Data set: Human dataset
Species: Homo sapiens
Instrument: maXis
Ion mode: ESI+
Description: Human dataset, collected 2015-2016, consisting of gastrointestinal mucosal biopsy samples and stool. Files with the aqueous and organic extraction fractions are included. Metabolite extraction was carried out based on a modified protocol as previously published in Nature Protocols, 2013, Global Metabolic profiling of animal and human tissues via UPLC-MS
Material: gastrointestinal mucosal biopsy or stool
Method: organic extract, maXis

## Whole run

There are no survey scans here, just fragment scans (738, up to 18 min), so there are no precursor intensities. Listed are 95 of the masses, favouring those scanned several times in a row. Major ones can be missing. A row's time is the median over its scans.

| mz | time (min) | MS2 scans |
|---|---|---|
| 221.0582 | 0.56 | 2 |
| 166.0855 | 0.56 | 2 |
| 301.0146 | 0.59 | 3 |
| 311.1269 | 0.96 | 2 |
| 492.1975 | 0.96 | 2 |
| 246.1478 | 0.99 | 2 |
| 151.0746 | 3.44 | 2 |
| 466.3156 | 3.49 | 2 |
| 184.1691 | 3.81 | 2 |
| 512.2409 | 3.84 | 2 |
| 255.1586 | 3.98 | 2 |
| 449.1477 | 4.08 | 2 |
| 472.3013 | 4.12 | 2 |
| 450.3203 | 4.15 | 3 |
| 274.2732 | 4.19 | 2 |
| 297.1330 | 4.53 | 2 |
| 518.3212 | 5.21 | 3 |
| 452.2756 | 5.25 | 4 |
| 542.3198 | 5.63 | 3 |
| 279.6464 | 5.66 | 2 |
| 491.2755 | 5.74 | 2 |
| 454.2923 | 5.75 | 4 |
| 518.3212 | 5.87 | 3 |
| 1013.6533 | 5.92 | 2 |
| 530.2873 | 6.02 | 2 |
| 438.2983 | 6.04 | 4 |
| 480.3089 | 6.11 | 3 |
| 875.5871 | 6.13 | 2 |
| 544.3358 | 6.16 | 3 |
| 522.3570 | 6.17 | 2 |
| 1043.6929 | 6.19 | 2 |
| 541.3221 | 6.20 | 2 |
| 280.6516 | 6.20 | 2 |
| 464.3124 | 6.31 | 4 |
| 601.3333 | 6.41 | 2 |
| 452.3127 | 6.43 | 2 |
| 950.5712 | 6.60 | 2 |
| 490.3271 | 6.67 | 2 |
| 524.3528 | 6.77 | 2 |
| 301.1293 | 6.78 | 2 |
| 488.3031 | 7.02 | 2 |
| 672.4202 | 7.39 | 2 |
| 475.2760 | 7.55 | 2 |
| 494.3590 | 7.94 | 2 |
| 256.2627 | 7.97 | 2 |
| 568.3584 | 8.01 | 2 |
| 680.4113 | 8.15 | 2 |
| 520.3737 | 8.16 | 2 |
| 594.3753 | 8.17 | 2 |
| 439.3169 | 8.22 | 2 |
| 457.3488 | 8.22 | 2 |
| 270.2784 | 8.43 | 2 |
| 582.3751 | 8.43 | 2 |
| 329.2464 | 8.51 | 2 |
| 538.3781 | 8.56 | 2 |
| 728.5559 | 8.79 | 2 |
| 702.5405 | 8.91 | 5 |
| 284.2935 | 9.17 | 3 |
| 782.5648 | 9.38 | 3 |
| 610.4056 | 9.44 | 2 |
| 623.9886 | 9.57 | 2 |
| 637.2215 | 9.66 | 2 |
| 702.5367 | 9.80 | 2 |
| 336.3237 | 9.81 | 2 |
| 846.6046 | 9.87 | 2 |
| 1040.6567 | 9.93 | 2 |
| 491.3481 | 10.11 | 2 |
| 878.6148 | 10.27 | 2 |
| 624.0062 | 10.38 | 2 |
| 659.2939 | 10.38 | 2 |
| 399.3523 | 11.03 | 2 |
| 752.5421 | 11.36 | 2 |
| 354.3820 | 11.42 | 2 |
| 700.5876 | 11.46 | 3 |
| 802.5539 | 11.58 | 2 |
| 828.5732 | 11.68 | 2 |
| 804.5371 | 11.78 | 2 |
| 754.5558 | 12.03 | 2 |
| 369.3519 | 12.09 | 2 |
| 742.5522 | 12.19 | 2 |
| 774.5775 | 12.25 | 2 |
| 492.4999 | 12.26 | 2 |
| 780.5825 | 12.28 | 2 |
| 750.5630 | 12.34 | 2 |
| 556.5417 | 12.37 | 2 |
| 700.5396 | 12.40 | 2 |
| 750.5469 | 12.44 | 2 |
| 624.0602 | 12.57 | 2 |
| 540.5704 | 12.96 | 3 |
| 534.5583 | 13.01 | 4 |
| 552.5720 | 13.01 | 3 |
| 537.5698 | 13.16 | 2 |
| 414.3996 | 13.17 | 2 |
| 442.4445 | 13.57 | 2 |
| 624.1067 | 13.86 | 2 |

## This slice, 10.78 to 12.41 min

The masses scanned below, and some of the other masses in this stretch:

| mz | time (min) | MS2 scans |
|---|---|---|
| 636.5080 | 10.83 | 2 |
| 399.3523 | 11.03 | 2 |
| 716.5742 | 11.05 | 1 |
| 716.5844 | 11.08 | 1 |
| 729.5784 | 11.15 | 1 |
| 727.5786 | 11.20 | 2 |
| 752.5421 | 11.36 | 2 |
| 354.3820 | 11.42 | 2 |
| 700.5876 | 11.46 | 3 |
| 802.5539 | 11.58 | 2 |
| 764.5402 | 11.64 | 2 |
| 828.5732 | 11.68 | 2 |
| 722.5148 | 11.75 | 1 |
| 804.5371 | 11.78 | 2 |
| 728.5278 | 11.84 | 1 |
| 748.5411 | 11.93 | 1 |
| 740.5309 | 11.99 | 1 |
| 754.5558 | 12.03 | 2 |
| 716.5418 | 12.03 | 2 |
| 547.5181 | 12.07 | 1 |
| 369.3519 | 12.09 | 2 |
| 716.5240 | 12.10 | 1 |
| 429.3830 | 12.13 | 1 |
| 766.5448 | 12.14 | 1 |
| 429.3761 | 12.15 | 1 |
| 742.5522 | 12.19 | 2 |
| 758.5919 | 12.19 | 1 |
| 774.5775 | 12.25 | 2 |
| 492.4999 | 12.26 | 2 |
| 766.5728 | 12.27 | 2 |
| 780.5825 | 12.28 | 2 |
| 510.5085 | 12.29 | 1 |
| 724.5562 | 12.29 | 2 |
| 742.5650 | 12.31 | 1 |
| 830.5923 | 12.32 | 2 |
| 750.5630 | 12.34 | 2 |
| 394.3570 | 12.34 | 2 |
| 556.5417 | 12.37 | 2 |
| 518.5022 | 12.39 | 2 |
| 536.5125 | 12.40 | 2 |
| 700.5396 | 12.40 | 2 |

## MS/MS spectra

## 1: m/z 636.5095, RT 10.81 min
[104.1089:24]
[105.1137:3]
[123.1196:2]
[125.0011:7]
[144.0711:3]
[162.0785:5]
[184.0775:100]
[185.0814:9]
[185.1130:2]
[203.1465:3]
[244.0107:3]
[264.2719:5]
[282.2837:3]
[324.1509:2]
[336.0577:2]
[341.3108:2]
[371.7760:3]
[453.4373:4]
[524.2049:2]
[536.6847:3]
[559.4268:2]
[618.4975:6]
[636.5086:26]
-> Tentative composition C33H71N3O6P+.

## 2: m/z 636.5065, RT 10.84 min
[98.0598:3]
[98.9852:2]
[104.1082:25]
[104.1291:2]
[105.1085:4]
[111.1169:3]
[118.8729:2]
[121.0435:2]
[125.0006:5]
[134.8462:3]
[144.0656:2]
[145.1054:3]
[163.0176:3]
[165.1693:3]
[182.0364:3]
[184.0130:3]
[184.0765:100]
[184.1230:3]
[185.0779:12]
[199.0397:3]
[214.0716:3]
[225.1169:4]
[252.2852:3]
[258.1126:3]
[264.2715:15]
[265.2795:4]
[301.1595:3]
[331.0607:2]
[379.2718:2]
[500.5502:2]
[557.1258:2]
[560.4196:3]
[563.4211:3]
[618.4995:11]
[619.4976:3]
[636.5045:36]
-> A weak lead: SM 28:1;O2, C33H67N2O6P, [M+NH4]+. Confidence 0.58.
Annotated peaks:
  636.5045 = C33H71N3O6P+ precursor
  618.4995 = C33H69N3O5P+ (loss of H2O)
  184.0765 = C12H10NO+
  125.0006 = C2H6O4P+

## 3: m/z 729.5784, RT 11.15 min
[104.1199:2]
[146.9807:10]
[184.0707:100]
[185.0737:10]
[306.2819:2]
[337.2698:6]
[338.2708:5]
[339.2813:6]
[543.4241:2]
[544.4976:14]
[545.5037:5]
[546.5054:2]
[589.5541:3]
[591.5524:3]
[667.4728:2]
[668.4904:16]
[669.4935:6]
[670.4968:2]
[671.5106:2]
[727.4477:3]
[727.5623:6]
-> Tentative composition C39H81N2NaO6P+. What was isolated is the M+2 isotope of that ion. Confidence 0.68.

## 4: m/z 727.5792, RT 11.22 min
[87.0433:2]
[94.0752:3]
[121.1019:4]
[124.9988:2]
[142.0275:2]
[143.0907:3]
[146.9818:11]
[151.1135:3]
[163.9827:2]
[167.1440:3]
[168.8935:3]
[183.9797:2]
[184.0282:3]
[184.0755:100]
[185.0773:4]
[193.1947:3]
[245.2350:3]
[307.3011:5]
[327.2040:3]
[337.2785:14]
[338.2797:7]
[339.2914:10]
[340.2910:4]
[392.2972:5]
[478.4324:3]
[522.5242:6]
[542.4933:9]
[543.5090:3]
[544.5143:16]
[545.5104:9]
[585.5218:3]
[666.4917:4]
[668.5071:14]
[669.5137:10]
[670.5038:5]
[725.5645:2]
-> Tentative composition C39H81N2NaO6P+. A better scan would help confirm this. Confidence 0.84.
Annotated peaks:
  669.5137 = C37H75NaO6P+ (loss of C2H6N2)
  522.5242 = C34H68NO2+
  307.3011 = C21H39O+
  184.0755 = C12H10NO+
  146.9818 = C2H5NaO4P+
  121.1019 = C9H13+

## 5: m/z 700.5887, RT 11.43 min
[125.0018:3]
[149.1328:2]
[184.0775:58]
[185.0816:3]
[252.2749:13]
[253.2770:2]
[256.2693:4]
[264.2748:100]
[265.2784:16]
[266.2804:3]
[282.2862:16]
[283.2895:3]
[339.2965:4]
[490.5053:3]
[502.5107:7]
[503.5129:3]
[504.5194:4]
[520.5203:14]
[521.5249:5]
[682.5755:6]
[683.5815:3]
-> Tentative composition C44H78NO5+. This ion alone may not settle the call. Some main peaks are unassigned, so the spectrum may be mixed.

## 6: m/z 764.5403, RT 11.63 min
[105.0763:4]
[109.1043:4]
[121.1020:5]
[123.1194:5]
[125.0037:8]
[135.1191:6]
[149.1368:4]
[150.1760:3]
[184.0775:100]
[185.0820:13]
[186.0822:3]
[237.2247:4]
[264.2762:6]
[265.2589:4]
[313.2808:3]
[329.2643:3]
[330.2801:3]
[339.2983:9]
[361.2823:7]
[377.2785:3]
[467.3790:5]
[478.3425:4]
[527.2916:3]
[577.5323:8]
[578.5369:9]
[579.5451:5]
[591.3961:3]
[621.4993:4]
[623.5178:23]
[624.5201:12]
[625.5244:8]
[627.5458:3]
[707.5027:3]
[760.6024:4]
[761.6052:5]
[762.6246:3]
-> Tentative composition C40H79NO10P+. Some main peaks are unassigned, so the spectrum may be mixed.

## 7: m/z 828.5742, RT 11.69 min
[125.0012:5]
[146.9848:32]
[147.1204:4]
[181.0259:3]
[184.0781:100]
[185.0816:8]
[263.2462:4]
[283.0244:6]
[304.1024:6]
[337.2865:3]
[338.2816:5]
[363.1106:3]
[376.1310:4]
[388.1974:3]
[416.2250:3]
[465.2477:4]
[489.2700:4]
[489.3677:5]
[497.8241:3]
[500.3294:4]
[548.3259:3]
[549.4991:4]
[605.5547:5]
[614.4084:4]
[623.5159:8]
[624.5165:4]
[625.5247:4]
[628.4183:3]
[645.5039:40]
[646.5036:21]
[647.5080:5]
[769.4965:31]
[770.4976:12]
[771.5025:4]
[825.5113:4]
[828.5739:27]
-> Tentative composition C43H84NNaO10P+. This ion alone may not settle the call. Confidence 0.52.
Annotated peaks:
  828.5739 = C43H84NNaO10P+ precursor
  769.4965 = C40H75NaO10P+ (loss of C3H9N)
  614.4084 = C31H62NNaO7P+
  146.9848 = C4H4O4P+

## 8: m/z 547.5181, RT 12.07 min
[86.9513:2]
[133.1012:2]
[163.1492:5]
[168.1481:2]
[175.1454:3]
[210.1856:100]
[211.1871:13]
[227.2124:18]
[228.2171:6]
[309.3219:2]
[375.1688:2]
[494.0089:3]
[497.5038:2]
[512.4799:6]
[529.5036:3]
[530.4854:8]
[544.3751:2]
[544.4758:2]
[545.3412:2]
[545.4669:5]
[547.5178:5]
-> Tentative formulas, best first: C35H67N2O2+ 0.91. The first would be C35H66N2O2 as [M+H]+. If C35H67N2O2+: fragments: 530.4854 C35H64NO2+, 512.4799 C35H62NO+, 227.2124 C13H27N2O+, 210.1856 C13H24NO+.

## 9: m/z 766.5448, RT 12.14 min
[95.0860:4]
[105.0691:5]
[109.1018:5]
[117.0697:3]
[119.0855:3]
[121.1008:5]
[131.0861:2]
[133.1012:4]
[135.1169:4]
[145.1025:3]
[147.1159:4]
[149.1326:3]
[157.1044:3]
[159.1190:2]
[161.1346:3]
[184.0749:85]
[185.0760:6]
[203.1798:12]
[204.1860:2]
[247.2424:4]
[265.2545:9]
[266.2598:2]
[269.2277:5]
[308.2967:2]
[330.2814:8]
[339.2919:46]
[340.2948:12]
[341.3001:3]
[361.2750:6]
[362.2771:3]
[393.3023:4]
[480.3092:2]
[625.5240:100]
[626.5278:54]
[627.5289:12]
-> Tentative composition C43H77NO8P+. A better scan would help confirm this. Confidence 0.83.
Annotated peaks:
  269.2277 = C20H29+
  203.1798 = C15H23+
  184.0749 = C12H10NO+
  133.1012 = C10H13+
  121.1008 = C9H13+
  109.1018 = C8H13+
  105.0691 = C8H9+

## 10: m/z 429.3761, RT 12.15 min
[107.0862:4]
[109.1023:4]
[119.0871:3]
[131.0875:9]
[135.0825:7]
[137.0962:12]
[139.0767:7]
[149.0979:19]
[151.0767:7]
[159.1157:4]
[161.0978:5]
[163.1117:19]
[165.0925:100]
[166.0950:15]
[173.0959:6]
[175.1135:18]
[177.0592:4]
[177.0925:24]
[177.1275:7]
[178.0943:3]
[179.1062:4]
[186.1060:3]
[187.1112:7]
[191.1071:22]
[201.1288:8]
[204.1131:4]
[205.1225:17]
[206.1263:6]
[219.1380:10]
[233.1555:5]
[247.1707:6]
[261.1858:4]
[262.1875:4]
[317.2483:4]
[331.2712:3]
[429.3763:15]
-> Ion formula C29H49O2+; adduct and structure open. A better scan would help confirm this.

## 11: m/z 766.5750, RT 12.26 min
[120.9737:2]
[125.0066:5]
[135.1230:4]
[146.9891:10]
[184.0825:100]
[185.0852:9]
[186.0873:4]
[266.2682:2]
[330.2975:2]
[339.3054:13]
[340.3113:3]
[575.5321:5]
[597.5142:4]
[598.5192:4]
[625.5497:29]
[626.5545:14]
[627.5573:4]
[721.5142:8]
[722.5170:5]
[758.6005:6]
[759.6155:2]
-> Tentative composition C44H81NO7P+.

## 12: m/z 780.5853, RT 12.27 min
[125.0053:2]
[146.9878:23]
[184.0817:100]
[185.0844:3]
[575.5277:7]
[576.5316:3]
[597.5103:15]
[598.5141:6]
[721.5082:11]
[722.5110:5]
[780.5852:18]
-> Tentative composition C45H83NO7P+. A better scan would help confirm this.

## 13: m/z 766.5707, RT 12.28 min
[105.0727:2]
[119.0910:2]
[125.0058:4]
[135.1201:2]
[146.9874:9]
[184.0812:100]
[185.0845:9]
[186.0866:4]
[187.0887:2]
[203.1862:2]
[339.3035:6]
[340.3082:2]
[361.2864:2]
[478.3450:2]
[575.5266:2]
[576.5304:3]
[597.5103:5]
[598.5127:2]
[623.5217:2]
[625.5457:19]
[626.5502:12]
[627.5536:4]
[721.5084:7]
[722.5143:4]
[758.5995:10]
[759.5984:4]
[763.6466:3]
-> Tentative composition C44H81NO7P+.

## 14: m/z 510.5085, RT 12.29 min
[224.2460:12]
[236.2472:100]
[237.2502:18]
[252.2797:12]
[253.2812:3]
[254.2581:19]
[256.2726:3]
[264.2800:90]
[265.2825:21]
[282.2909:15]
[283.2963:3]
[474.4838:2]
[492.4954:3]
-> No confident match or formula.

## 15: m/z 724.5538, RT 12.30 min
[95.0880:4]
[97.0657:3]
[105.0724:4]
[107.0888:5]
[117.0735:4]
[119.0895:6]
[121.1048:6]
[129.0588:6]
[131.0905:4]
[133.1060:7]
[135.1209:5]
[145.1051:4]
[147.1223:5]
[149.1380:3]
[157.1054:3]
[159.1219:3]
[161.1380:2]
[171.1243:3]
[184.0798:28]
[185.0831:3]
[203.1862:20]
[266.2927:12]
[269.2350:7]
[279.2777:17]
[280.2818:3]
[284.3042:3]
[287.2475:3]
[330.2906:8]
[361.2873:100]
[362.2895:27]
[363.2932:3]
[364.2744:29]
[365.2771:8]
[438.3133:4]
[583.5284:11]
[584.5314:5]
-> Losses from the precursor: C2H8NO4P to 583.5284. Small ions: 147.1223 C5H15N4O+.

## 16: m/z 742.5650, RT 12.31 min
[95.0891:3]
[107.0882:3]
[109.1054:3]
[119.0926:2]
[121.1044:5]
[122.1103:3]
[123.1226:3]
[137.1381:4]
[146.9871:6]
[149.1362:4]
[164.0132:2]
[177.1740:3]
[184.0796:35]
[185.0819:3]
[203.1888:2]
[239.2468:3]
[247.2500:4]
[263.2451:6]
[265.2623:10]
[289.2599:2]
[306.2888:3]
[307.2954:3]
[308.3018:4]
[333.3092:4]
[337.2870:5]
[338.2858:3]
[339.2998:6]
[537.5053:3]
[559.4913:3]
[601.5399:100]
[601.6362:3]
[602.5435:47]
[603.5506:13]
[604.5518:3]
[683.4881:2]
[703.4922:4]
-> Tentative composition C40H82NNaO7P+. This ion alone may not settle the call. Confidence 0.61.

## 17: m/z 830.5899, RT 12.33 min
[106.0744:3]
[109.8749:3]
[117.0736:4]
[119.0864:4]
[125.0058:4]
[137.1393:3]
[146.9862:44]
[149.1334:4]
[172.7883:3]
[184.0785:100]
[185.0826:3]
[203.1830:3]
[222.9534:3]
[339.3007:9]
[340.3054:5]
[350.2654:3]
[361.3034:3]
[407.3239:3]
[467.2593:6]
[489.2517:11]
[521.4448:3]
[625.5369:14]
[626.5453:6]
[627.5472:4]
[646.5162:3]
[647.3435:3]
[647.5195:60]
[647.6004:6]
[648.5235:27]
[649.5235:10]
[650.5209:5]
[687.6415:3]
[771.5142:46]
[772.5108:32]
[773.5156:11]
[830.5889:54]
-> Tentative composition C43H86NNaO10P+. This ion alone may not settle the call. Confidence 0.55.
Annotated peaks:
  830.5889 = C43H86NNaO10P+ precursor
  772.5108 = C39H76NNaO10P+ (loss of C4H10)
  771.5142 = C40H77NaO10P+ (loss of C3H9N)
  650.5209 = C37H74NNaO4P+ (loss of C6H12O6)
  647.6004 = C42H79O4+

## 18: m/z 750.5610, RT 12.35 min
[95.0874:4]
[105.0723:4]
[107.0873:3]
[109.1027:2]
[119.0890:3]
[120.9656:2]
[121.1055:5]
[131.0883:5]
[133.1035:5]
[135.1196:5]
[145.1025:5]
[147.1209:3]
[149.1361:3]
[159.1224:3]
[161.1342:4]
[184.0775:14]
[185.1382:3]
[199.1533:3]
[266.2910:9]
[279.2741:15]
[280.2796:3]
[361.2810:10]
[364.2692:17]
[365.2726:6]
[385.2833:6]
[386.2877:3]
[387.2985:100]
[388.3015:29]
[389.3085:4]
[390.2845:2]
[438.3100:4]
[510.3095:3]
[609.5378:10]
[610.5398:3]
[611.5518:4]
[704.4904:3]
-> Tentative composition C40H81NO9P+. A better scan would help confirm this. Confidence 0.66.
Annotated peaks:
  387.2985 = C22H44O3P+
  385.2833 = C22H42O3P+
  364.2692 = C18H38NO6+

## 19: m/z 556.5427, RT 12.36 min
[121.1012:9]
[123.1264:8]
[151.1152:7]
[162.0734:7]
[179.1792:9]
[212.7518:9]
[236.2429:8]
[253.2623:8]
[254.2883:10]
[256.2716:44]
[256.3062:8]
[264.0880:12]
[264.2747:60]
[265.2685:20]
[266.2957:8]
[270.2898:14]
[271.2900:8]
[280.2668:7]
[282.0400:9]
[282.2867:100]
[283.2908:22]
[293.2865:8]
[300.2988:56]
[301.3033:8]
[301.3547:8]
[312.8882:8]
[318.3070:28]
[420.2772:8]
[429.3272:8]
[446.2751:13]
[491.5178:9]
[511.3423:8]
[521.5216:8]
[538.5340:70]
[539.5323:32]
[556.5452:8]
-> Losses from the precursor: H2O to 538.5340. Small ions: 121.1012 C9H13+.

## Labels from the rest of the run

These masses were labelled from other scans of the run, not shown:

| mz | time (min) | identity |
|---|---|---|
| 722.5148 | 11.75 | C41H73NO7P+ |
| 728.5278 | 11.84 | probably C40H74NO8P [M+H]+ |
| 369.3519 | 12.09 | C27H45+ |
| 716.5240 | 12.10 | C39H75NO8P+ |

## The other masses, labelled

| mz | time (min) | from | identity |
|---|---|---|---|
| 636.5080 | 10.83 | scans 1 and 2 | tentatively SM 28:1;O2, C33H67N2O6P [M+NH4]+ |
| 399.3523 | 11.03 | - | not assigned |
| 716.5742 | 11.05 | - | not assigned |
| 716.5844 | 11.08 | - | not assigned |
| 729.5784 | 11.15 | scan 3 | perhaps an isotope peak of C39H81N2NaO6P+ |
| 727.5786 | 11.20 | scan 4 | tentatively C39H81N2NaO6P+ |
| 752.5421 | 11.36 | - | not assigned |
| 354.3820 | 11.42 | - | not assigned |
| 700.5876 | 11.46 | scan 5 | tentatively C44H78NO5+ (the spectrum may be mixed) |
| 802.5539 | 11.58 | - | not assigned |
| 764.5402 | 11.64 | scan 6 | tentatively C40H79NO10P+ (the spectrum may be mixed) |
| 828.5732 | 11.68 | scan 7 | tentatively C43H84NNaO10P+ |
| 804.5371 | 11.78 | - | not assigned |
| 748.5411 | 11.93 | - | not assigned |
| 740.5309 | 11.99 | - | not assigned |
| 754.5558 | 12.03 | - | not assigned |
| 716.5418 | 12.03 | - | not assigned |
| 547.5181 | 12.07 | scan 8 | not assigned |
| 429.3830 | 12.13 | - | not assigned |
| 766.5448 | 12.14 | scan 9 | tentatively C43H77NO8P+ |
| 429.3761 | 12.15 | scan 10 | probably C29H49O2+ |
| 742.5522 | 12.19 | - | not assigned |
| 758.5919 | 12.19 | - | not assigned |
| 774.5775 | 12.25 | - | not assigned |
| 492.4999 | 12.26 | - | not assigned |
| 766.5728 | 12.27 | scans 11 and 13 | tentatively C44H81NO7P+ |
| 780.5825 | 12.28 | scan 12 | tentatively C45H83NO7P+ |
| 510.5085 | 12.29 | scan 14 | not assigned |
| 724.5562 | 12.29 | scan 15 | not assigned |
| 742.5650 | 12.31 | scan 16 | tentatively C40H82NNaO7P+ |
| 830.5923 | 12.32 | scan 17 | tentatively C43H86NNaO10P+ |
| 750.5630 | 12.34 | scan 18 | tentatively C40H81NO9P+ |
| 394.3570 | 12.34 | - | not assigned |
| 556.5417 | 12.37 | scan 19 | not assigned |
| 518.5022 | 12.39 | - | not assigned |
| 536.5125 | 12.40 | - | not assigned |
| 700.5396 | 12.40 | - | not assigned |